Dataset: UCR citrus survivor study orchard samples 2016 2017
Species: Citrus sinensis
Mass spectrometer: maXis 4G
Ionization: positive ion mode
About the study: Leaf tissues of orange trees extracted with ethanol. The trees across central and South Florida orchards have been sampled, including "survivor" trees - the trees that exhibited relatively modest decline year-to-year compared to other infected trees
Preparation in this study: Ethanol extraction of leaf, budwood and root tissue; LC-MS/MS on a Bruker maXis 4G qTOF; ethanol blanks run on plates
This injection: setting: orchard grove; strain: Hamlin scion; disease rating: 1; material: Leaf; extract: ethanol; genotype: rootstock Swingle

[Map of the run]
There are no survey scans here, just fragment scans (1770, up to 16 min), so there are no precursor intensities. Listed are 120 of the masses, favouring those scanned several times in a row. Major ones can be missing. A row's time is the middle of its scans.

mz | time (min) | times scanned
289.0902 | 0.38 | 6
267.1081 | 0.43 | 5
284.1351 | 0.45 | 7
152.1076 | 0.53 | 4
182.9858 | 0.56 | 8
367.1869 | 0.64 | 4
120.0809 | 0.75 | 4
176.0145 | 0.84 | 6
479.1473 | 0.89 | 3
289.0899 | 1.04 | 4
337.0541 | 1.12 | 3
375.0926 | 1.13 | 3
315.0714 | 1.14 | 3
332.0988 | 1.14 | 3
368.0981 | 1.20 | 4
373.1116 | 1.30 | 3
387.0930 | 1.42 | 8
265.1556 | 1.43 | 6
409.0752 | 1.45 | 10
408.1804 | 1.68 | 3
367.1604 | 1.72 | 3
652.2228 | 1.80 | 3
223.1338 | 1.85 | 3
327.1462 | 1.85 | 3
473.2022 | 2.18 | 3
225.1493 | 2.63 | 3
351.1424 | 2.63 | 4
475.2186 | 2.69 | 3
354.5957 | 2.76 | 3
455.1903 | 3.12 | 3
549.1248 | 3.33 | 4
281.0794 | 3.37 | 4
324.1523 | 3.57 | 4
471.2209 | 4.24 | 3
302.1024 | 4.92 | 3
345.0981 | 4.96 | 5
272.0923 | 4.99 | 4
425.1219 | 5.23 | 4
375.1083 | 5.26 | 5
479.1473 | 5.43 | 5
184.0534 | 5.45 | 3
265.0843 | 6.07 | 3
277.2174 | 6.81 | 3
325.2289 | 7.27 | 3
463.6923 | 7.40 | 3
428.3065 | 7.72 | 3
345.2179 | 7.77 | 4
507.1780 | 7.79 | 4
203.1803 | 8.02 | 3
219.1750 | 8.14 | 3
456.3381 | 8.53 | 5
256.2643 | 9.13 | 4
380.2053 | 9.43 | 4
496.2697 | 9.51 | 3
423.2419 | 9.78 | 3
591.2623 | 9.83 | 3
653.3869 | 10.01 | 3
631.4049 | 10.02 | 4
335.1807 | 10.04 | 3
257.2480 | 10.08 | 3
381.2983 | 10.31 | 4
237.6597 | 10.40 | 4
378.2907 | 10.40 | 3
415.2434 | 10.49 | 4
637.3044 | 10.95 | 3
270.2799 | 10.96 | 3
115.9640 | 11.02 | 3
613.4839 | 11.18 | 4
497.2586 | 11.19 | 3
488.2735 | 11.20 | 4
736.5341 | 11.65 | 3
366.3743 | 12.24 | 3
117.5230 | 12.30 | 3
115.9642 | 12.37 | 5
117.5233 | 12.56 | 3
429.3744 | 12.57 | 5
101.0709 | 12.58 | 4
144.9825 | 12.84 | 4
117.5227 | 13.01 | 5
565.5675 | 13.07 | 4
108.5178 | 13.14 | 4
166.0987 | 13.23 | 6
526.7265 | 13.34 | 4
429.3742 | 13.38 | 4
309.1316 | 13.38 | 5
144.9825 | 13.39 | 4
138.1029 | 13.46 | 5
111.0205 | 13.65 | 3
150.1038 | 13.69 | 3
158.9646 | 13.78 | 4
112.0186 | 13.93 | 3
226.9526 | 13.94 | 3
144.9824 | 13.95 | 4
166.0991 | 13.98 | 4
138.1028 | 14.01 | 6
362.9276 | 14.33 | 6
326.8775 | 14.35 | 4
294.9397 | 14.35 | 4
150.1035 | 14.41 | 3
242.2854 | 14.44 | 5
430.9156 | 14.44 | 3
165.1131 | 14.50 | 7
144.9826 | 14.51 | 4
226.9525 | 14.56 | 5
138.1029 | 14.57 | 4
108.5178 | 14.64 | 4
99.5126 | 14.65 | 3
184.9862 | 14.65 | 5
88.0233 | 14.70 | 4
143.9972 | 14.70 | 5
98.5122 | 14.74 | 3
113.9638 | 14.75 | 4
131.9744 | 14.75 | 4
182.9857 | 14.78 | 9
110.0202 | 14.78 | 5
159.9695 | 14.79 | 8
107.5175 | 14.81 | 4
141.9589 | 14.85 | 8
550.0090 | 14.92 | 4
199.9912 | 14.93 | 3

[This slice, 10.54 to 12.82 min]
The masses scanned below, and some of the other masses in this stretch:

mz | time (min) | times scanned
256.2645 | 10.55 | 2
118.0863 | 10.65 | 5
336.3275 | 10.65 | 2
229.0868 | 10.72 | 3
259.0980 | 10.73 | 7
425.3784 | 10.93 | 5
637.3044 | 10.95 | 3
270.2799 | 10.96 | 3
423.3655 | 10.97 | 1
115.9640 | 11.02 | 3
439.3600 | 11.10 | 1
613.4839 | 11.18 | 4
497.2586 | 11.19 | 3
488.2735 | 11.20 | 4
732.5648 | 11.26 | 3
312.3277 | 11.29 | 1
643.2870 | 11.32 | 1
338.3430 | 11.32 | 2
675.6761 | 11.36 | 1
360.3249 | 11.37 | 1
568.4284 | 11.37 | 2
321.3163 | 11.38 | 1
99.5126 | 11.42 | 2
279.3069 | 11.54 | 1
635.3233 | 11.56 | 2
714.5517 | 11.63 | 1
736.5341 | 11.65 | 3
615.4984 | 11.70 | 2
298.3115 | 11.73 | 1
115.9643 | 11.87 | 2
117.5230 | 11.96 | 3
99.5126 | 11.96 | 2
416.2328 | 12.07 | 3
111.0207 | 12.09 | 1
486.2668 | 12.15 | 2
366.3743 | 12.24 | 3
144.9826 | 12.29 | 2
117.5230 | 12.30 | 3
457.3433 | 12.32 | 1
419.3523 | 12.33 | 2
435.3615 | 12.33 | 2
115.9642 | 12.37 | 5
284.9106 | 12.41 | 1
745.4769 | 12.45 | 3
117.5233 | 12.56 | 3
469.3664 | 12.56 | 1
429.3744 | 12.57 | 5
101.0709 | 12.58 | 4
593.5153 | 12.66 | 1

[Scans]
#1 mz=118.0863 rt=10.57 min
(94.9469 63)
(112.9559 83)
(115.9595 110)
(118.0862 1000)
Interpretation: The ion is C5H12NO2+.

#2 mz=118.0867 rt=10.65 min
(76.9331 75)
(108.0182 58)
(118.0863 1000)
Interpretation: The ion is C5H12NO2+.

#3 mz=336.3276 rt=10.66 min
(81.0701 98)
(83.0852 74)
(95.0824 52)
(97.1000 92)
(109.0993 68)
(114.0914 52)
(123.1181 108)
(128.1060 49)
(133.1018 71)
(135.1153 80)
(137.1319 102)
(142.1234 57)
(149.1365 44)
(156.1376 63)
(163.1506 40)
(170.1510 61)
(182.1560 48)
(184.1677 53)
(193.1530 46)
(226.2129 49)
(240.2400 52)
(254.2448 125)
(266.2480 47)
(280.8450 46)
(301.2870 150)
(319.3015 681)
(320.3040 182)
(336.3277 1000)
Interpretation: Mass differences fit NH3 to 319.3015. The ion is C22H42NO+. A better scan would help confirm this.

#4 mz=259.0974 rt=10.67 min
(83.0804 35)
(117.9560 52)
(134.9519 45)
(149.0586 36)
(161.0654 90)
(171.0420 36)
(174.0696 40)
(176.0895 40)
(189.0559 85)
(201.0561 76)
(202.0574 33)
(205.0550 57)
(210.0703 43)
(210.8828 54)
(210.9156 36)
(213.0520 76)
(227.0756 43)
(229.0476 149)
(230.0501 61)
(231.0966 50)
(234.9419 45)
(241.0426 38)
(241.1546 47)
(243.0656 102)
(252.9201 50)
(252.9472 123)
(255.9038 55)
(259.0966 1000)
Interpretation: Ion formula probably C15H15O4+.

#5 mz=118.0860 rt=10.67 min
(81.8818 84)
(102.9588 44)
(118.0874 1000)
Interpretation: The ion is C5H12NO2+. A better scan would help confirm this.

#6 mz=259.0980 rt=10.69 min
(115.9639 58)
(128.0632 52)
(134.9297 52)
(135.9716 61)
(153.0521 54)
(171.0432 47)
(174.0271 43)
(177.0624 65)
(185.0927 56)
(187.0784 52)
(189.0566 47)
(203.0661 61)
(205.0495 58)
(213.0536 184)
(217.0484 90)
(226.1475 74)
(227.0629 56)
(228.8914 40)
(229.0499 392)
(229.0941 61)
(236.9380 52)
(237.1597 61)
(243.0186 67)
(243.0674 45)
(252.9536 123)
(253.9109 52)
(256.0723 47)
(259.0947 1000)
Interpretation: The ion is C15H15O4+. A better scan would help confirm this.

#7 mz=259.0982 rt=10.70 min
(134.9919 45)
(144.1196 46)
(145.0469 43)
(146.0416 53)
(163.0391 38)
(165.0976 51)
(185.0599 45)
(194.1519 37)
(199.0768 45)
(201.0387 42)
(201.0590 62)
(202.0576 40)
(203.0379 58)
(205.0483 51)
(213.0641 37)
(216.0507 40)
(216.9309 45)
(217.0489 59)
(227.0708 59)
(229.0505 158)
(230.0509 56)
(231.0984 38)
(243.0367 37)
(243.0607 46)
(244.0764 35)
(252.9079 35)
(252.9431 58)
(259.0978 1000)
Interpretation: Mass differences fit CH4O to 227.0708, C2H4O2 to 199.0768. The ion is C15H15O4+. A better scan would help confirm this.

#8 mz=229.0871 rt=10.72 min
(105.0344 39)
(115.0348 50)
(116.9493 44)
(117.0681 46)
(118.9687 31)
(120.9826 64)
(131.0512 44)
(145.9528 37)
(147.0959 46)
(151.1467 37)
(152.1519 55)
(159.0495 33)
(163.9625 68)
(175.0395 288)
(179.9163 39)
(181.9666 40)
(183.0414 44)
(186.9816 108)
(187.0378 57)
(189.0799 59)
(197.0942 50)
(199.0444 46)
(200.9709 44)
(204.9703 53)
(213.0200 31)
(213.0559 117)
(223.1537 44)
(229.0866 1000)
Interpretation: Ion formula probably C14H13O3+.

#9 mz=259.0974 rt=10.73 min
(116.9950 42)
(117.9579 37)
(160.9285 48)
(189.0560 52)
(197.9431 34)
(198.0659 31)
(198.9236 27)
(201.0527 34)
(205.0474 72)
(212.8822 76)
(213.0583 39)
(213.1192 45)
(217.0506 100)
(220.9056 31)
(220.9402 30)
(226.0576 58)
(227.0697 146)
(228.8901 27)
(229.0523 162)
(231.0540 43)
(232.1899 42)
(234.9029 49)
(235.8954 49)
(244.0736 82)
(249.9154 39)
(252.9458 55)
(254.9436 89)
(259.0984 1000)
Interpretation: Mass differences fit CH4O to 227.0697, C3H6 to 217.0506. Ion C15H15O4+, likely [M+H]+ of C15H14O4; structure open.

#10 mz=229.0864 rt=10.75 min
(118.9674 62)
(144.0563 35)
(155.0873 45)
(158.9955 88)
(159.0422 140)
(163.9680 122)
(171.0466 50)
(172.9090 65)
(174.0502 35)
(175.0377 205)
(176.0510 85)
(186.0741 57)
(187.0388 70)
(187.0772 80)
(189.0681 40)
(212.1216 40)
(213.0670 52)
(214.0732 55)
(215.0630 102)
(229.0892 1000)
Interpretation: Mass differences fit C3H6 to 187.0388, C2H2O3 to 155.0873. No formula scored well. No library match.

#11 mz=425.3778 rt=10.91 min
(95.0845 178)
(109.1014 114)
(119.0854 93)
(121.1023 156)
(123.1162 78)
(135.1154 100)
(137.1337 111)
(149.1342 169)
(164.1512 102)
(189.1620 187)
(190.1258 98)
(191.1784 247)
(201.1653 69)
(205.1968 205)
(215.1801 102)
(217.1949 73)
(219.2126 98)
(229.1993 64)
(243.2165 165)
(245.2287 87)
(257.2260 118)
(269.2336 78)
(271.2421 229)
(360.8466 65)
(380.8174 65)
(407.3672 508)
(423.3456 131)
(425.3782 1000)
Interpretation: Fragments: 407.3672 C30H47+, 271.2421 C20H31+, 191.1784 C14H23+, 189.1620 C14H21+. The ion is C30H49O+.

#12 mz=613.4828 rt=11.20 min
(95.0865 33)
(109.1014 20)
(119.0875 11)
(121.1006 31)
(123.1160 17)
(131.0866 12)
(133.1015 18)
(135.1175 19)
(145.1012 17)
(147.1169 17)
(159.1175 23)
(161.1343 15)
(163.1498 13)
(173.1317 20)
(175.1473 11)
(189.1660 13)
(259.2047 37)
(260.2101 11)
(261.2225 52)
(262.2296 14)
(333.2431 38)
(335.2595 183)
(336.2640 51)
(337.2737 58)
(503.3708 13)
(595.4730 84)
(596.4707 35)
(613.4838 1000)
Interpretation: Fragment formulas: 595.4730 C39H63O4+, 337.2737 C21H37O3+, 335.2595 C21H35O3+, 261.2225 C18H29O+. The ion is C39H65O5+. Class: Glycerolipids.

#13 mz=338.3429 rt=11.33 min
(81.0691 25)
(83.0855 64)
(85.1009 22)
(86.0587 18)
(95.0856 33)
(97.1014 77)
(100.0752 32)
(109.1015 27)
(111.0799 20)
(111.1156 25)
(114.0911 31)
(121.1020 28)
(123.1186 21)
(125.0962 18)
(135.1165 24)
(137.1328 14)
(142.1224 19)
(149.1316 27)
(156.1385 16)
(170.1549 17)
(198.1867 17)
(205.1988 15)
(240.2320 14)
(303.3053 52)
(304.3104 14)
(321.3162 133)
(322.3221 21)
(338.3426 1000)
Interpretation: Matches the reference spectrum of FA 22:1 amide: C22H43NO, ion [M+H]+. (fatty acid amide)

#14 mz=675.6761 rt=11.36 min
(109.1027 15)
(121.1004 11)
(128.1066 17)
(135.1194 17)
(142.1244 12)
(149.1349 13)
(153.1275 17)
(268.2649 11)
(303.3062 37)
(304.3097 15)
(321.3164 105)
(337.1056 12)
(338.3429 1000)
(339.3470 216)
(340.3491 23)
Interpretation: Elutes with scan 13, and together they fit one molecule, C22H43NO, as [M+H]+ there and [2M+H]+ here. So this ion is probably C44H87N2O2+.

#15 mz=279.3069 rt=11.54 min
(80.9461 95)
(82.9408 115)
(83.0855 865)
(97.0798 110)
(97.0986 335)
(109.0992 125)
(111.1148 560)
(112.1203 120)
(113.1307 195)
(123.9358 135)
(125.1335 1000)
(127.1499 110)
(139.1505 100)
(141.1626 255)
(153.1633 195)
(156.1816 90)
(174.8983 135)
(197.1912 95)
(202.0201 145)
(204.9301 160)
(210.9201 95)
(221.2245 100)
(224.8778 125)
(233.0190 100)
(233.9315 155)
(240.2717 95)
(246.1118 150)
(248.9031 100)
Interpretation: The ion is C20H39+. A better scan would help confirm this. Much of the strong signal is not assigned to this ion.

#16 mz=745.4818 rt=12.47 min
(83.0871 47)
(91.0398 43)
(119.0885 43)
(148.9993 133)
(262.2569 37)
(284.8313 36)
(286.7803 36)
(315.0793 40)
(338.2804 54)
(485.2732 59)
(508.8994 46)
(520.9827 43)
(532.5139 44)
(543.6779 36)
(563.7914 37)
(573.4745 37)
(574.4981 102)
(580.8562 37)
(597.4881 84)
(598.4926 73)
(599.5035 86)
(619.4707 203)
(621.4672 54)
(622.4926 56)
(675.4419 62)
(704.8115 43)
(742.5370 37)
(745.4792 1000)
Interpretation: Ion C41H71NaO8P+, likely [M+Na]+ of C41H71O8P; structure open. Another ion of the same compound would help confirm this.

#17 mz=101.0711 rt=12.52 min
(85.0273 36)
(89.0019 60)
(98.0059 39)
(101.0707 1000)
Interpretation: Ion formula probably C4H9N2O+. A better scan would help confirm this.

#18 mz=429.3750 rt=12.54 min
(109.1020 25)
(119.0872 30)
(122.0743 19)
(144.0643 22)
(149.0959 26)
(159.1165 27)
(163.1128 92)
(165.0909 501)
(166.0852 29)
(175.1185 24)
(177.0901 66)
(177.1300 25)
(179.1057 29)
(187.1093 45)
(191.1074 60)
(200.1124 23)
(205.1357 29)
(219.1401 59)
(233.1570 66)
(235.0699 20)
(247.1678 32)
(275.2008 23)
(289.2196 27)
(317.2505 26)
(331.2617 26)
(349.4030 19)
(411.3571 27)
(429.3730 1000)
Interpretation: The ion is C29H49O2+. Class: Prenol lipids. A better scan would help confirm this.
Possible structures for C29H48O2 [M+H]+ (probability): Cc1c(C)c2c(c(C)c1O)C=CC(C)(CCCC(C)CCCC(C)CCCC(C)C)O2, p=0.24 | C=C(C)C(CCC(C)CCCC(C)C)CCC1(C)CCc2c(C)c(O)c(C)c(C)c2O1, p=0.04 | something else, p=0.72

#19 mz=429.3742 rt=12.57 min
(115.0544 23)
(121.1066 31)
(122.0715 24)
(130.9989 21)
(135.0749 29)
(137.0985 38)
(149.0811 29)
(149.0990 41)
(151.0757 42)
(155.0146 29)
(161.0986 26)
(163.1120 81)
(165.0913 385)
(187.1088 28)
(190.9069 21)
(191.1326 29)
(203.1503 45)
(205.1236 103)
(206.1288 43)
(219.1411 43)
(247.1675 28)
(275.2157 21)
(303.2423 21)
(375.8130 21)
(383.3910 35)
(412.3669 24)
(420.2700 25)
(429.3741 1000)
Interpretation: Fragment formulas: 205.1236 C13H17O2+, 165.0913 C10H13O2+. Ion formula probably C29H49O2+.

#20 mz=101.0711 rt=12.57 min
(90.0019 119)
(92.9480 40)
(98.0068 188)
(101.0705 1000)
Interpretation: Ion C4H9N2O+, likely [M+H]+ of C4H8N2O; structure open.

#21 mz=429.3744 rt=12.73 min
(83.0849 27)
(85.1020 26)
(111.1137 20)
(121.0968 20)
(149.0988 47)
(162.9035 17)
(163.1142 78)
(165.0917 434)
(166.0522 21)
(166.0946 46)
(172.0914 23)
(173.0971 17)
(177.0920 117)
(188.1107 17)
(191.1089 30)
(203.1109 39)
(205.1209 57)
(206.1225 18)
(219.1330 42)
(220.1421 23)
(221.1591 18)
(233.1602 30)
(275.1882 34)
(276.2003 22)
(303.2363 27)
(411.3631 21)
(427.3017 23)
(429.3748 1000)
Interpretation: The ion is C29H49O2+. A better scan would help confirm this.

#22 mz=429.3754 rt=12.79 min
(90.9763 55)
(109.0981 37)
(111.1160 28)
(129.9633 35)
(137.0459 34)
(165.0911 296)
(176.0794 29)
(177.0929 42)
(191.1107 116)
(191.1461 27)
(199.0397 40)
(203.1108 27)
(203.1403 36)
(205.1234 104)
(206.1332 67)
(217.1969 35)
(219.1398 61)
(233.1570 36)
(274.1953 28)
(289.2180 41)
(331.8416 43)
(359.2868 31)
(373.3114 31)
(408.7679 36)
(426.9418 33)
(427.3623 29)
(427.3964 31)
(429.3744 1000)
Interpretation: Mass differences fit C4H8 to 373.3114. The ion is C29H49O2+. A better scan would help confirm this.

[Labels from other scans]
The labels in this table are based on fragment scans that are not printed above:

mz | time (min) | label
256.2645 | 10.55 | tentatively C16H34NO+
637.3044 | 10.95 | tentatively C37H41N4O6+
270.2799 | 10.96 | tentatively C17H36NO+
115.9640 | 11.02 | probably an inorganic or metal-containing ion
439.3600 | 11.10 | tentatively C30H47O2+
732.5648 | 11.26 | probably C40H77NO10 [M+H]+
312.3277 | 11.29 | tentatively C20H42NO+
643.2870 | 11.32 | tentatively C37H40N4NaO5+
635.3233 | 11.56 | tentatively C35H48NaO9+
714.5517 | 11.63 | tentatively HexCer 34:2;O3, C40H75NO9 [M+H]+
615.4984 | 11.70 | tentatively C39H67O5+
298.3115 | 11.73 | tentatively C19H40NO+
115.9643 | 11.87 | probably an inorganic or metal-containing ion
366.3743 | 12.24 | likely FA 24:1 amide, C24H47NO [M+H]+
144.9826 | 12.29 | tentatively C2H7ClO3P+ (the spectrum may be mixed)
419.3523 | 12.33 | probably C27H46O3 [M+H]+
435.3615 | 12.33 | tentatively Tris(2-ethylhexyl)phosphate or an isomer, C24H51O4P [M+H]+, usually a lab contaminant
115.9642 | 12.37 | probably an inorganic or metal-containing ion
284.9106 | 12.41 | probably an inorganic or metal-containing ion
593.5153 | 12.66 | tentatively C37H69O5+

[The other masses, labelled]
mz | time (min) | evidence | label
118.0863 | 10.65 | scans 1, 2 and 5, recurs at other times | probably C5H12NO2+ (perhaps background, or a peak's tail)
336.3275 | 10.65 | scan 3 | probably C22H42NO+
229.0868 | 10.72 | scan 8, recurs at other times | tentatively C14H13O3+ (perhaps background, or a peak's tail)
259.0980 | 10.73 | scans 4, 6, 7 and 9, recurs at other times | probably C15H14O4 [M+H]+ (perhaps background, or a peak's tail)
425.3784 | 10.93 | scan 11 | C30H49O+
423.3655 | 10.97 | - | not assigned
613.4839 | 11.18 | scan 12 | C39H65O5+
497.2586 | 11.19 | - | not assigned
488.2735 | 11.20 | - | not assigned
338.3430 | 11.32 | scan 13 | putatively FA 22:1 amide, C22H43NO [M+H]+, usually a lab contaminant
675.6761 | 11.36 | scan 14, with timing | probably [2M+H]+ of the molecule that gives 338.3430 (putatively FA 22:1 amide), usually a lab contaminant
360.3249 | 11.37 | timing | probably [M+Na]+ of the molecule that gives 338.3430 (putatively FA 22:1 amide), usually a lab contaminant
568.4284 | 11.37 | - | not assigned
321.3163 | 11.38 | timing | probably [M+H-NH3]+ of the molecule that gives 338.3430 (putatively FA 22:1 amide), usually a lab contaminant
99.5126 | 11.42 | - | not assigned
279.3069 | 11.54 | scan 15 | probably C20H39+ (the spectrum may be mixed)
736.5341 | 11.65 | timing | probably [M+Na]+ of the molecule that gives 714.5517 (tentatively HexCer 34:2;O3)
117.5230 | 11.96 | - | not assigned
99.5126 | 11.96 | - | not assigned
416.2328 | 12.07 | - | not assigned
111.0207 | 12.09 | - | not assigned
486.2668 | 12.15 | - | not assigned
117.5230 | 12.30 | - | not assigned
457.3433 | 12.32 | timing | probably [M+Na]+ of the molecule that gives 435.3615 (tentatively Tris(2-ethylhexyl)phosphate or an isomer), usually a lab contaminant
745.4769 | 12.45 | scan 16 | probably C41H71O8P [M+Na]+
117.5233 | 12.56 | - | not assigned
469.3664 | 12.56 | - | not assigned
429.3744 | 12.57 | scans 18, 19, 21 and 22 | probably C29H49O2+
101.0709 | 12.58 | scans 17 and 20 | probably C4H8N2O [M+H]+

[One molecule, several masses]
- At 11.32 min, 4 masses probably come from one molecule, putatively FA 22:1 amide (C22H43NO), usually a lab contaminant: 338.3430 [M+H]+, 360.3249 [M+Na]+, 675.6761 [2M+H]+ and 321.3163 [M+H-NH3]+.
- At 11.63 min, 2 masses probably come from one molecule, tentatively HexCer 34:2;O3 (C40H75NO9): 714.5517 [M+H]+ and 736.5341 [M+Na]+.
- At 12.33 min, 2 masses probably come from one molecule, tentatively Tris(2-ethylhexyl)phosphate or an isomer (C24H51O4P), usually a lab contaminant: 435.3615 [M+H]+ and 457.3433 [M+Na]+.